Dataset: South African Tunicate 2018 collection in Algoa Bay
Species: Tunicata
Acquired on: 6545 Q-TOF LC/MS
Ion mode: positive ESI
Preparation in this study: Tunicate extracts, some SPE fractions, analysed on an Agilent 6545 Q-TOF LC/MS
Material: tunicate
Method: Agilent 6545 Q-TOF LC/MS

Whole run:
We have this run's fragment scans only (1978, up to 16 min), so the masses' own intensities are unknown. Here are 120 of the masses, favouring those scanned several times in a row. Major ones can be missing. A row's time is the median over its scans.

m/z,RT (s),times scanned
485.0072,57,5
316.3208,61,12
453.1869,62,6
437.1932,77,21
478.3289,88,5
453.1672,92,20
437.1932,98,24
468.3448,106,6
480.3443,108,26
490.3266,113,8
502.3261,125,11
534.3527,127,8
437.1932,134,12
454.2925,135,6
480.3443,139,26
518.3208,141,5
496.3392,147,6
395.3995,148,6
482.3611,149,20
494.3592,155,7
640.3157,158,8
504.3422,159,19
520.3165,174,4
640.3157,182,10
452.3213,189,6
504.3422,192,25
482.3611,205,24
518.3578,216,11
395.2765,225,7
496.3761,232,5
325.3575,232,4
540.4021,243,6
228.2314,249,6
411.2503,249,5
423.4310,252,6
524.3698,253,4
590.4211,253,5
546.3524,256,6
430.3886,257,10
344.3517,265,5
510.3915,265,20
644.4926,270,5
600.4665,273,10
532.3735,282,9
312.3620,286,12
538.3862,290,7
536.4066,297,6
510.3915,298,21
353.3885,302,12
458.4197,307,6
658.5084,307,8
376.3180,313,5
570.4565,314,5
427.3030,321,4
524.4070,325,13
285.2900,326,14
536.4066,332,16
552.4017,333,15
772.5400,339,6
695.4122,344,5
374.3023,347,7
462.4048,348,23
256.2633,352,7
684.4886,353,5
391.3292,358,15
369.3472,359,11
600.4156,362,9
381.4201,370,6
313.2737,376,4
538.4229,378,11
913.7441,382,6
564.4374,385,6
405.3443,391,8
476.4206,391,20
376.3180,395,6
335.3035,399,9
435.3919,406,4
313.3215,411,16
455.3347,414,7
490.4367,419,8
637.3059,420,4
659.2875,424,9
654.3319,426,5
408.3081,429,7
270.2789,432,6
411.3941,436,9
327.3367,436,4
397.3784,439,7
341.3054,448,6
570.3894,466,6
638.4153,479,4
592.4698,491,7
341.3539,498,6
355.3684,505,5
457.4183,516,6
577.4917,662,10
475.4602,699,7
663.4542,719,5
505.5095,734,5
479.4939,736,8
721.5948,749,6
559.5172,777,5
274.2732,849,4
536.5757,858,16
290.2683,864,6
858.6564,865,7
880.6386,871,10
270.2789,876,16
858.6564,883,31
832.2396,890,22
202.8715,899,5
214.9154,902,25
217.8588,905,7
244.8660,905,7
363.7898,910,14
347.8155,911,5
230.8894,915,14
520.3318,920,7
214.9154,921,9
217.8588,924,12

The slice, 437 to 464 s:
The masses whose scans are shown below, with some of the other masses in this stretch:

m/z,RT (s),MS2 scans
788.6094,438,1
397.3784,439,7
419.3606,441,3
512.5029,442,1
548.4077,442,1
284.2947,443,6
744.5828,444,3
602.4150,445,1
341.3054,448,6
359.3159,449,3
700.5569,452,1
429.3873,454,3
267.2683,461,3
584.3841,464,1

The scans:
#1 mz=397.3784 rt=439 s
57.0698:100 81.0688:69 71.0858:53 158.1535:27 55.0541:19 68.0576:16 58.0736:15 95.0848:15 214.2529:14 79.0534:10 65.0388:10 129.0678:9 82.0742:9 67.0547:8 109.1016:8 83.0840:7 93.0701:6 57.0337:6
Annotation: Best ion formula, uncertain: C24H49N2O2+. Estimated probability 0.51.
Peak assignments: 214.2529 = C14H32N+; 158.1535 = C9H20NO+; 109.1016 = C8H13+; 95.0848 = C7H11+; 93.0701 = C7H9+; 81.0688 = C6H9+; 79.0534 = C6H7+; 71.0858 = C5H11+; 67.0547 = C5H7+; 65.0388 = C5H5+; 57.0698 = C4H9+; 57.0337 = C3H5O+; 55.0541 = C4H7+

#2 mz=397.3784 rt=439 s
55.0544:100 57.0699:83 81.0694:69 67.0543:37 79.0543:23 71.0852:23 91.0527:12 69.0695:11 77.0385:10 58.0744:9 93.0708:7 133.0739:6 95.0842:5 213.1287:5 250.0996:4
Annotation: Best ion formula, uncertain: C24H49N2O2+. Estimated probability 0.51.
Peak assignments: 95.0842 = C7H11+; 81.0694 = C6H9+; 79.0543 = C6H7+; 77.0385 = C6H5+; 71.0852 = C5H11+; 69.0695 = C5H9+; 67.0543 = C5H7+; 57.0699 = C4H9+; 55.0544 = C4H7+

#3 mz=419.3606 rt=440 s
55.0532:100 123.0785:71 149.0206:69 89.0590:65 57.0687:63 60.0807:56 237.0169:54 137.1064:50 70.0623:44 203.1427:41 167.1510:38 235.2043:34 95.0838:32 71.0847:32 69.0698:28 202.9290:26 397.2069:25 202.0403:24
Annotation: Ion C24H48N2NaO2+, likely [M+Na]+ of C24H48N2O2; structure open. This ion alone may not settle the call. Estimated probability 0.79.
Peak assignments: 235.2043 = C16H27O+; 203.1427 = C14H19O+; 167.1510 = C8H20N2Na+; 137.1064 = C8H13N2+; 123.0785 = C6H12NaO+; 71.0847 = C5H11+; 69.0698 = C5H9+; 60.0807 = C3H10N+; 57.0687 = C4H9+; 55.0532 = C4H7+

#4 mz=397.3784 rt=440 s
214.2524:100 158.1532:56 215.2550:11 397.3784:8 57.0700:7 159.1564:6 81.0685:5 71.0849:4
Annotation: Appears at about the same time as scan 3, and the two masses fit one molecule, C24H48N2O2, as [M+Na]+ there and [M+H]+ here. That would make the ion C24H49N2O2+.
Peak assignments: 397.3784 = precursor; 214.2524 = C14H32N+; 158.1532 = C9H20NO+; 71.0849 = C5H11+; 57.0700 = C4H9+
Candidates for C24H48N2O2 [M+H]+, with the chance of each: CCCCCCCCCCCCCCNC(=O)NCCCCCCCC(C)=O (in silico) 0.10; not listed 0.90

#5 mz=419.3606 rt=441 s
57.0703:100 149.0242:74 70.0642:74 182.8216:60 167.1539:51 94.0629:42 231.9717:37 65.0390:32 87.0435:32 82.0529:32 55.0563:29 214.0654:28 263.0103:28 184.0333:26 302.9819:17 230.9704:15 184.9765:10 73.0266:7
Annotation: Ion C24H48N2NaO2+, likely [M+Na]+ of C24H48N2O2; structure open. This ion alone may not settle the call. Estimated probability 0.79.
Peak assignments: 167.1539 = C10H19N2+; 94.0629 = C4H9NNa+; 87.0435 = C4H7O2+; 70.0642 = C4H8N+; 65.0390 = C5H5+; 57.0703 = C4H9+

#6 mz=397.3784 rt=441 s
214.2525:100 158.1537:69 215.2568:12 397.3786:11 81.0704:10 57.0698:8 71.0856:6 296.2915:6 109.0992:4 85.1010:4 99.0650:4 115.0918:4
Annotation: Comes out with scan 3, and the two masses fit one molecule, C24H48N2O2, as [M+Na]+ there and [M+H]+ here. The ion is then C24H49N2O2+.
Peak assignments: 397.3786 = precursor; 214.2525 = C14H32N+; 158.1537 = C9H20NO+; 85.1010 = C6H13+; 81.0704 = C6H9+; 71.0856 = C5H11+; 57.0698 = C4H9+
Candidates for C24H48N2O2 [M+H]+, with the chance of each: CCCCCCCCCCCCCCNC(=O)NCCCCCCCC(C)=O (in silico) 0.10; not listed 0.90

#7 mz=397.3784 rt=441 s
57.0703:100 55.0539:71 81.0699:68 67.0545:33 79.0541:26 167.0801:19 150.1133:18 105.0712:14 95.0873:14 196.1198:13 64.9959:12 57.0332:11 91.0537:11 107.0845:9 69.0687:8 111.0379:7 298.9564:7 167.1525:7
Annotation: Appears at about the same time as scan 3, and the two masses fit one molecule, C24H48N2O2, as [M+Na]+ there and [M+H]+ here. The ion is then C24H49N2O2+.
Peak assignments: 107.0845 = C8H11+; 91.0537 = C7H7+; 81.0699 = C6H9+; 79.0541 = C6H7+; 69.0687 = C5H9+; 67.0545 = C5H7+; 57.0703 = C4H9+; 57.0332 = C3H5O+; 55.0539 = C4H7+

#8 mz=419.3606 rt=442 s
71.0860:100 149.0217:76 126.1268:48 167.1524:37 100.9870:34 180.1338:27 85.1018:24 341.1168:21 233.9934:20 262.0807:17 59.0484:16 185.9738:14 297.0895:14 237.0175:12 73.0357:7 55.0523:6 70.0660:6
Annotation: Composition C24H48N2NaO2+; not identified further. This ion alone may not settle the call.

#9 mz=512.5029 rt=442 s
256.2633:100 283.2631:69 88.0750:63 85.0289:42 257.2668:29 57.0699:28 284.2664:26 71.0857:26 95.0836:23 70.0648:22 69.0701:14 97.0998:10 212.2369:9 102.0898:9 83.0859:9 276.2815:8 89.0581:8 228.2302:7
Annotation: Composition C32H66NO3+; not identified further. Estimated probability 0.96.
Peak assignments: 283.2631 = C18H35O2+; 256.2633 = C16H34NO+; 228.2302 = C14H30NO+; 212.2369 = C14H30N+; 97.0998 = C7H13+; 88.0750 = C4H10NO+; 85.0289 = C4H5O2+; 83.0859 = C6H11+; 71.0857 = C5H11+; 70.0648 = C4H8N+; 69.0701 = C5H9+; 57.0699 = C4H9+

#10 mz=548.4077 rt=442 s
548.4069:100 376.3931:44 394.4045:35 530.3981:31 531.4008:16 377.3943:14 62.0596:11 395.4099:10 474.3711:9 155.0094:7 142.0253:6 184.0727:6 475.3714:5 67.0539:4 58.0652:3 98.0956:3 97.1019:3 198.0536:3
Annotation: Low-mass fragments fit 98.0956 C6H12N+, 67.0539 C5H7+, 62.0596 C2H8NO+, 58.0652 C3H8N+.

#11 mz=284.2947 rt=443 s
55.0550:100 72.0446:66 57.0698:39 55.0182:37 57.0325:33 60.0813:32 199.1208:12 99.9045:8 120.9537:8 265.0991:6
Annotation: Composition C18H38NO+; not identified further. Estimated probability 1.00.
Peak assignments: 72.0446 = C3H6NO+; 60.0813 = C3H10N+; 57.0698 = C4H9+; 57.0325 = C3H5O+; 55.0182 = C3H3O+

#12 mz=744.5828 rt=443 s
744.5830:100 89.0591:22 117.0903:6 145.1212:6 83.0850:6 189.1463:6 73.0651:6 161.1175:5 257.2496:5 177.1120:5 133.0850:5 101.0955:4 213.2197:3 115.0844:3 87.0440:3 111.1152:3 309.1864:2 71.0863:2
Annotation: Ion C38H82NO12+, likely [M+NH4]+ of C38H78O12; structure open. Estimated probability 0.75. Class: Organooxygen compounds.
Peak assignments: 744.5830 = precursor; 213.2197 = C14H29O+; 177.1120 = C8H17O4+; 145.1212 = C8H17O2+; 133.0850 = C6H13O3+; 117.0903 = C6H13O2+; 101.0955 = C6H13O+; 89.0591 = C4H9O2+; 87.0440 = C4H7O2+; 83.0850 = C6H11+; 73.0651 = C4H9O+
Candidates for C38H78O12 [M+NH4]+, with the chance of each: CCCCCCCCCCCCCCCCOCCOCCOCCOCCOCCOCCOCCOCCOCCOCCOCCO 0.38; CCCCCCCCCCCCOCCOCCOCCOCCOCCOCCOCCOCCOCCOCCOCCOCCCC 0.11; CCCCCCCCOCCOCCOCCOCCOCCOCCOCCOCCOCCOCCOCCOCCCCCCCC 0.03; not listed 0.48

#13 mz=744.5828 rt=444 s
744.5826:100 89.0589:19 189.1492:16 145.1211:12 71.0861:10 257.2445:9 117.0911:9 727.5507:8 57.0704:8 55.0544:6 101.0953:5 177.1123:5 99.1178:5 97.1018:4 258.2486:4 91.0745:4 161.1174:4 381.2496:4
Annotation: [M+NH4]+ of C38H78O12; a weak lead is CCCCCCCCCCCCCCCCOCCOCCOCCOCCOCCOCCOCCOCCOCCOCCOCCO or something close to it. Estimated probability 0.52. Class: Organooxygen compounds.
Peak assignments: 744.5826 = precursor; 727.5507 = C38H79O12+ (NH3 lost); 381.2496 = C21H35NO5+•; 177.1123 = C8H17O4+; 161.1174 = C8H17O3+; 145.1211 = C8H17O2+; 117.0911 = C6H13O2+; 101.0953 = C6H13O+; 91.0745 = C4H11O2+; 89.0589 = C4H9O2+; 71.0861 = C5H11+; 57.0704 = C4H9+; 55.0544 = C4H7+
Candidates for C38H78O12 [M+NH4]+, with the chance of each: CCCCCCCCCCCCCCCCOCCOCCOCCOCCOCCOCCOCCOCCOCCOCCOCCO 0.38; CCCCCCCCCCCCOCCOCCOCCOCCOCCOCCOCCOCCOCCOCCOCCOCCCC 0.17; not listed 0.45

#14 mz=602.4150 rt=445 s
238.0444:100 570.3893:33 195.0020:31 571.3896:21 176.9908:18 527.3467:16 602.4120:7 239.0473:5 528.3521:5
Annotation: Best ion formula, uncertain: C32H61NO7P+. This scan alone may not settle the call. Some main peaks are unassigned, so the spectrum may be mixed.

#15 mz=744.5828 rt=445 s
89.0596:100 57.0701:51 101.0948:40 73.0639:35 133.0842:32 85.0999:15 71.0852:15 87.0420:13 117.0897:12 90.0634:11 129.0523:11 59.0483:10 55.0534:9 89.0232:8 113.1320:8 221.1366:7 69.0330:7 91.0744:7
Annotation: Ion C38H82NO12+, likely [M+NH4]+ of C38H78O12; structure open. Estimated probability 0.94.
Peak assignments: 221.1366 = C10H21O5+; 117.0897 = C6H13O2+; 113.1320 = C8H17+; 101.0948 = C6H13O+; 91.0744 = C4H11O2+; 89.0596 = C4H9O2+; 89.0232 = C3H5O3+; 85.0999 = C6H13+; 73.0639 = C4H9O+; 71.0852 = C5H11+; 69.0330 = C4H5O+; 59.0483 = C3H7O+; 57.0701 = C4H9+; 55.0534 = C4H7+
Candidates for C38H78O12 [M+NH4]+, with the chance of each: CCCCCCCCCCCCOCCOCCOCCOCCOCCOCCOCCOCCOCCOCCOCCOCCCC 0.48; CCCCCCCCCCCCCCCCOCCOCCOCCOCCOCCOCCOCCOCCOCCOCCOCCO 0.14; not listed 0.38

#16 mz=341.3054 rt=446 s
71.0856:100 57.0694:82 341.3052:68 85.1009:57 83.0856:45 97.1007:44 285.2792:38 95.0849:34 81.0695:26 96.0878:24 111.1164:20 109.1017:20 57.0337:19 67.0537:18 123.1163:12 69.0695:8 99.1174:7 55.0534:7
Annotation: Composition C21H41O3+; not identified further. Estimated probability 1.00.
Peak assignments: 341.3052 = precursor; 123.1163 = C9H15+; 111.1164 = C8H15+; 109.1017 = C8H13+; 97.1007 = C7H13+; 95.0849 = C7H11+; 85.1009 = C6H13+; 83.0856 = C6H11+; 81.0695 = C6H9+; 71.0856 = C5H11+; 69.0695 = C5H9+; 67.0537 = C5H7+; 57.0694 = C4H9+; 57.0337 = C3H5O+; 55.0534 = C4H7+

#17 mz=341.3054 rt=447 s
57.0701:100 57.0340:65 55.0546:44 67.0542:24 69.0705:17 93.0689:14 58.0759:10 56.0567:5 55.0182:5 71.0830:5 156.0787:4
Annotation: Tentatively the lipid MG 18:0 (C21H42O4, [M+H-H2O]+). Estimated probability 0.56.
Peak assignments: 93.0689 = C7H9+; 69.0705 = C5H9+; 67.0542 = C5H7+; 57.0701 = C4H9+; 57.0340 = C3H5O+; 55.0546 = C4H7+; 55.0182 = C3H3O+

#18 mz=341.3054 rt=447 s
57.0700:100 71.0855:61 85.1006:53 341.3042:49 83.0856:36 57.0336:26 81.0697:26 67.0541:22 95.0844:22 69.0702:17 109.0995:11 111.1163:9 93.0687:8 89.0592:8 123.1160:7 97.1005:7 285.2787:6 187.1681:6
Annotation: Composition C21H41O3+; not identified further. Estimated probability 1.00.
Peak assignments: 341.3042 = precursor; 285.2787 = C18H37O2+ (C3H4O lost); 187.1681 = C11H23O2+; 123.1160 = C9H15+; 111.1163 = C8H15+; 97.1005 = C7H13+; 95.0844 = C7H11+; 93.0687 = C7H9+; 85.1006 = C6H13+; 83.0856 = C6H11+; 81.0697 = C6H9+; 71.0855 = C5H11+; 69.0702 = C5H9+; 67.0541 = C5H7+; 57.0700 = C4H9+; 57.0336 = C3H5O+

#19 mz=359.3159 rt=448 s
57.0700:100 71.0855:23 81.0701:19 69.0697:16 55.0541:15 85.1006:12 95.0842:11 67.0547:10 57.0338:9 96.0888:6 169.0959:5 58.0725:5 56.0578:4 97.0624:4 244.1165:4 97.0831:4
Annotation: Elutes with scan 17, and together they fit one molecule, C21H42O4, as [M+H-H2O]+ there and [M+H]+ here. [M+H]+ of C21H42O4. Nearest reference: MG 18:0; the fit is partial.
Peak assignments: 95.0842 = C7H11+; 85.1006 = C6H13+; 81.0701 = C6H9+; 71.0855 = C5H11+; 69.0697 = C5H9+; 67.0547 = C5H7+; 57.0700 = C4H9+; 57.0338 = C3H5O+; 55.0541 = C4H7+

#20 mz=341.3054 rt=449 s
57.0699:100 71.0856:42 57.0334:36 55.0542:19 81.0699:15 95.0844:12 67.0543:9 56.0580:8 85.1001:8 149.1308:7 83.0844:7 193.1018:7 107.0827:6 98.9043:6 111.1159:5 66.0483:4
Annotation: Tentatively the lipid MG 18:0 (C21H42O4, [M+H-H2O]+). Estimated probability 0.56.
Peak assignments: 149.1308 = C11H17+; 111.1159 = C8H15+; 95.0844 = C7H11+; 85.1001 = C6H13+; 83.0844 = C6H11+; 81.0699 = C6H9+; 71.0856 = C5H11+; 67.0543 = C5H7+; 57.0699 = C4H9+; 57.0334 = C3H5O+; 55.0542 = C4H7+

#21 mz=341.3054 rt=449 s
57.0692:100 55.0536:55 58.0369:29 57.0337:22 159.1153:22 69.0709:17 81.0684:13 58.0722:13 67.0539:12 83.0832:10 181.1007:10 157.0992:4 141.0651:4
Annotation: Tentatively the lipid MG 18:0 (C21H42O4, [M+H-H2O]+). Estimated probability 0.55.
Peak assignments: 159.1153 = C12H15+; 67.0539 = C5H7+; 57.0692 = C4H9+; 57.0337 = C3H5O+; 55.0536 = C4H7+

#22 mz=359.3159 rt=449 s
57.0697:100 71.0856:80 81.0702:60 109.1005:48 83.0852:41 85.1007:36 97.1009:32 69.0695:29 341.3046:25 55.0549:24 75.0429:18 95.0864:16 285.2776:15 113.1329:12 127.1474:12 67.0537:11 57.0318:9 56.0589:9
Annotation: Comes out with scan 17, and together they fit one molecule, C21H42O4, as [M+H-H2O]+ there and [M+H]+ here. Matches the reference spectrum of MG 18:0: C21H42O4, ion [M+H]+.
Peak assignments: 341.3046 = C21H41O3+ (H2O lost); 285.2776 = C18H37O2+ (C3H6O2 lost); 113.1329 = C8H17+; 109.1005 = C8H13+; 97.1009 = C7H13+; 85.1007 = C6H13+; 83.0852 = C6H11+; 81.0702 = C6H9+; 75.0429 = C3H7O2+; 71.0856 = C5H11+; 69.0695 = C5H9+; 67.0537 = C5H7+; 57.0697 = C4H9+; 55.0549 = C4H7+

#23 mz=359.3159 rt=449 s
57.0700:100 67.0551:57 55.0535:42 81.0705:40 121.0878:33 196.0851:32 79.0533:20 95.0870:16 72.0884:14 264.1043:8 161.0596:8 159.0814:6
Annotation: Comes out with scan 17, and together they fit one molecule, C21H42O4, as [M+H-H2O]+ there and [M+H]+ here. The ion is then C21H43O4+.

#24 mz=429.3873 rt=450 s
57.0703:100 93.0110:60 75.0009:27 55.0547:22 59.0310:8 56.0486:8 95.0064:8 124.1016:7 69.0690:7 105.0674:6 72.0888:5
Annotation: Candidate ion formulas, none certain: C25H53N2OS+, score 0.81. The first would be C25H52N2OS as [M+H]+. Under C25H53N2OS+: fragments: 69.0690 C5H9+, 57.0703 C4H9+, 56.0486 C3H6N+, 55.0547 C4H7+.

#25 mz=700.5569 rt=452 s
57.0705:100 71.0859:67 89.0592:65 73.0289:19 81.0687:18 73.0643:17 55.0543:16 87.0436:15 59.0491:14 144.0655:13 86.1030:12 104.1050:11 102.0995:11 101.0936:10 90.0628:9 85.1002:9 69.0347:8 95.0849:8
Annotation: Ion C36H78NO11+, likely [M+NH4]+ of C36H74O11; structure open. Estimated probability 0.89.
Peak assignments: 95.0849 = C7H11+; 89.0592 = C4H9O2+; 87.0436 = C4H7O2+; 85.1002 = C6H13+; 81.0687 = C6H9+; 73.0643 = C4H9O+; 73.0289 = C3H5O2+; 71.0859 = C5H11+; 59.0491 = C3H7O+; 57.0705 = C4H9+; 55.0543 = C4H7+
Candidates for C36H74O11 [M+NH4]+, with the chance of each: CCCCCCCCCCCCOCC(C)OCC(C)OCC(C)OCC(C)OCCOCCOCCOCCOCCOCCO 0.10; CCCCCCCCCCCCOCCOCCOCCOCCOCCOCCOCCOCCOCCOCCOCCCC 0.09; CCCCCCCCCCCCCCCCOCCOCCOCCOCCOCCOCCOCCOCCOCCOCCO 0.08; not listed 0.73

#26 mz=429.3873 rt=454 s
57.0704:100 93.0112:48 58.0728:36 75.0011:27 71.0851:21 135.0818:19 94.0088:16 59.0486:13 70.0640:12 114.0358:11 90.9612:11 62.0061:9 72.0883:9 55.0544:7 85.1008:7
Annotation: Low-mass fragments fit 85.1008 C6H13+, 71.0851 C5H11+, 59.0486 C3H7O+, 57.0704 C4H9+, 55.0544 C4H7+.

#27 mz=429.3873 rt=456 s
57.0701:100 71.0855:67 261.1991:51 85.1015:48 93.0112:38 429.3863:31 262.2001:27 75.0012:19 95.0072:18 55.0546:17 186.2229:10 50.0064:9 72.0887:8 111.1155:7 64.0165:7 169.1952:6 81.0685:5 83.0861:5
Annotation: Candidate ion formulas, none certain: C25H53N2OS+, score 0.70. The first would be C25H52N2OS as [M+H]+. Under C25H53N2OS+: fragments: 261.1991 C13H29N2OS+, 169.1952 C12H25+, 111.1155 C8H15+, 85.1015 C6H13+, 83.0861 C6H11+, 71.0855 C5H11+, 57.0701 C4H9+, 55.0546 C4H7+.

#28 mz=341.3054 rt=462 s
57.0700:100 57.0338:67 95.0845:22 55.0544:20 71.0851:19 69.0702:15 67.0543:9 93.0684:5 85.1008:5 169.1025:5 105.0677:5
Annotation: This mass peaks at the same time as that of scan 22, and the two masses fit one molecule, C21H42O4, as [M+H]+ there and [M+H-H2O]+ here. So this ion is probably C21H41O3+.
Peak assignments: 95.0845 = C7H11+; 85.1008 = C6H13+; 71.0851 = C5H11+; 69.0702 = C5H9+; 67.0543 = C5H7+; 57.0700 = C4H9+; 57.0338 = C3H5O+; 55.0544 = C4H7+

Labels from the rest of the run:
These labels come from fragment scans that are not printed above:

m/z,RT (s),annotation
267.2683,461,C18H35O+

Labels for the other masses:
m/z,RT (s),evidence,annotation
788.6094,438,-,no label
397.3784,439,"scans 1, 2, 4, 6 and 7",probably C24H48N2O2 [M+H]+
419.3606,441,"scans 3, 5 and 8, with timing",probably [M+Na]+ of the molecule that gives 397.3784 (C24H48N2O2)
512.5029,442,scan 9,C32H66NO3+
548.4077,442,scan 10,no label
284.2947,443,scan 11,C18H38NO+
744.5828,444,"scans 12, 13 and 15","tentatively CCCCCCCCCCCCCCCCOCCOCCOCCOCCOCCOCCOCCOCCOCCOCCOCCO or an isomer, C38H78O12 [M+NH4]+, usually a lab contaminant"
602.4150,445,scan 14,tentatively C32H61NO7P+ (the spectrum may be mixed)
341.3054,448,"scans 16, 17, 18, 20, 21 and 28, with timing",probably [M+H-H2O]+ of the molecule that gives 359.3159 (putatively MG 18:0)
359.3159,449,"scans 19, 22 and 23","putatively MG 18:0, C21H42O4 [M+H]+"
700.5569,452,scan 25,probably C36H74O11 [M+NH4]+
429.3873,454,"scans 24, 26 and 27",no label
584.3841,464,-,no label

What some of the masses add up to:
- At 439 s, 2 masses probably come from one molecule, C24H48N2O2: 397.3784 [M+H]+ and 419.3606 [M+Na]+.
- At 449 s, 2 masses probably come from one molecule, putatively MG 18:0 (C21H42O4): 359.3159 [M+H]+ and 341.3054 [M+H-H2O]+.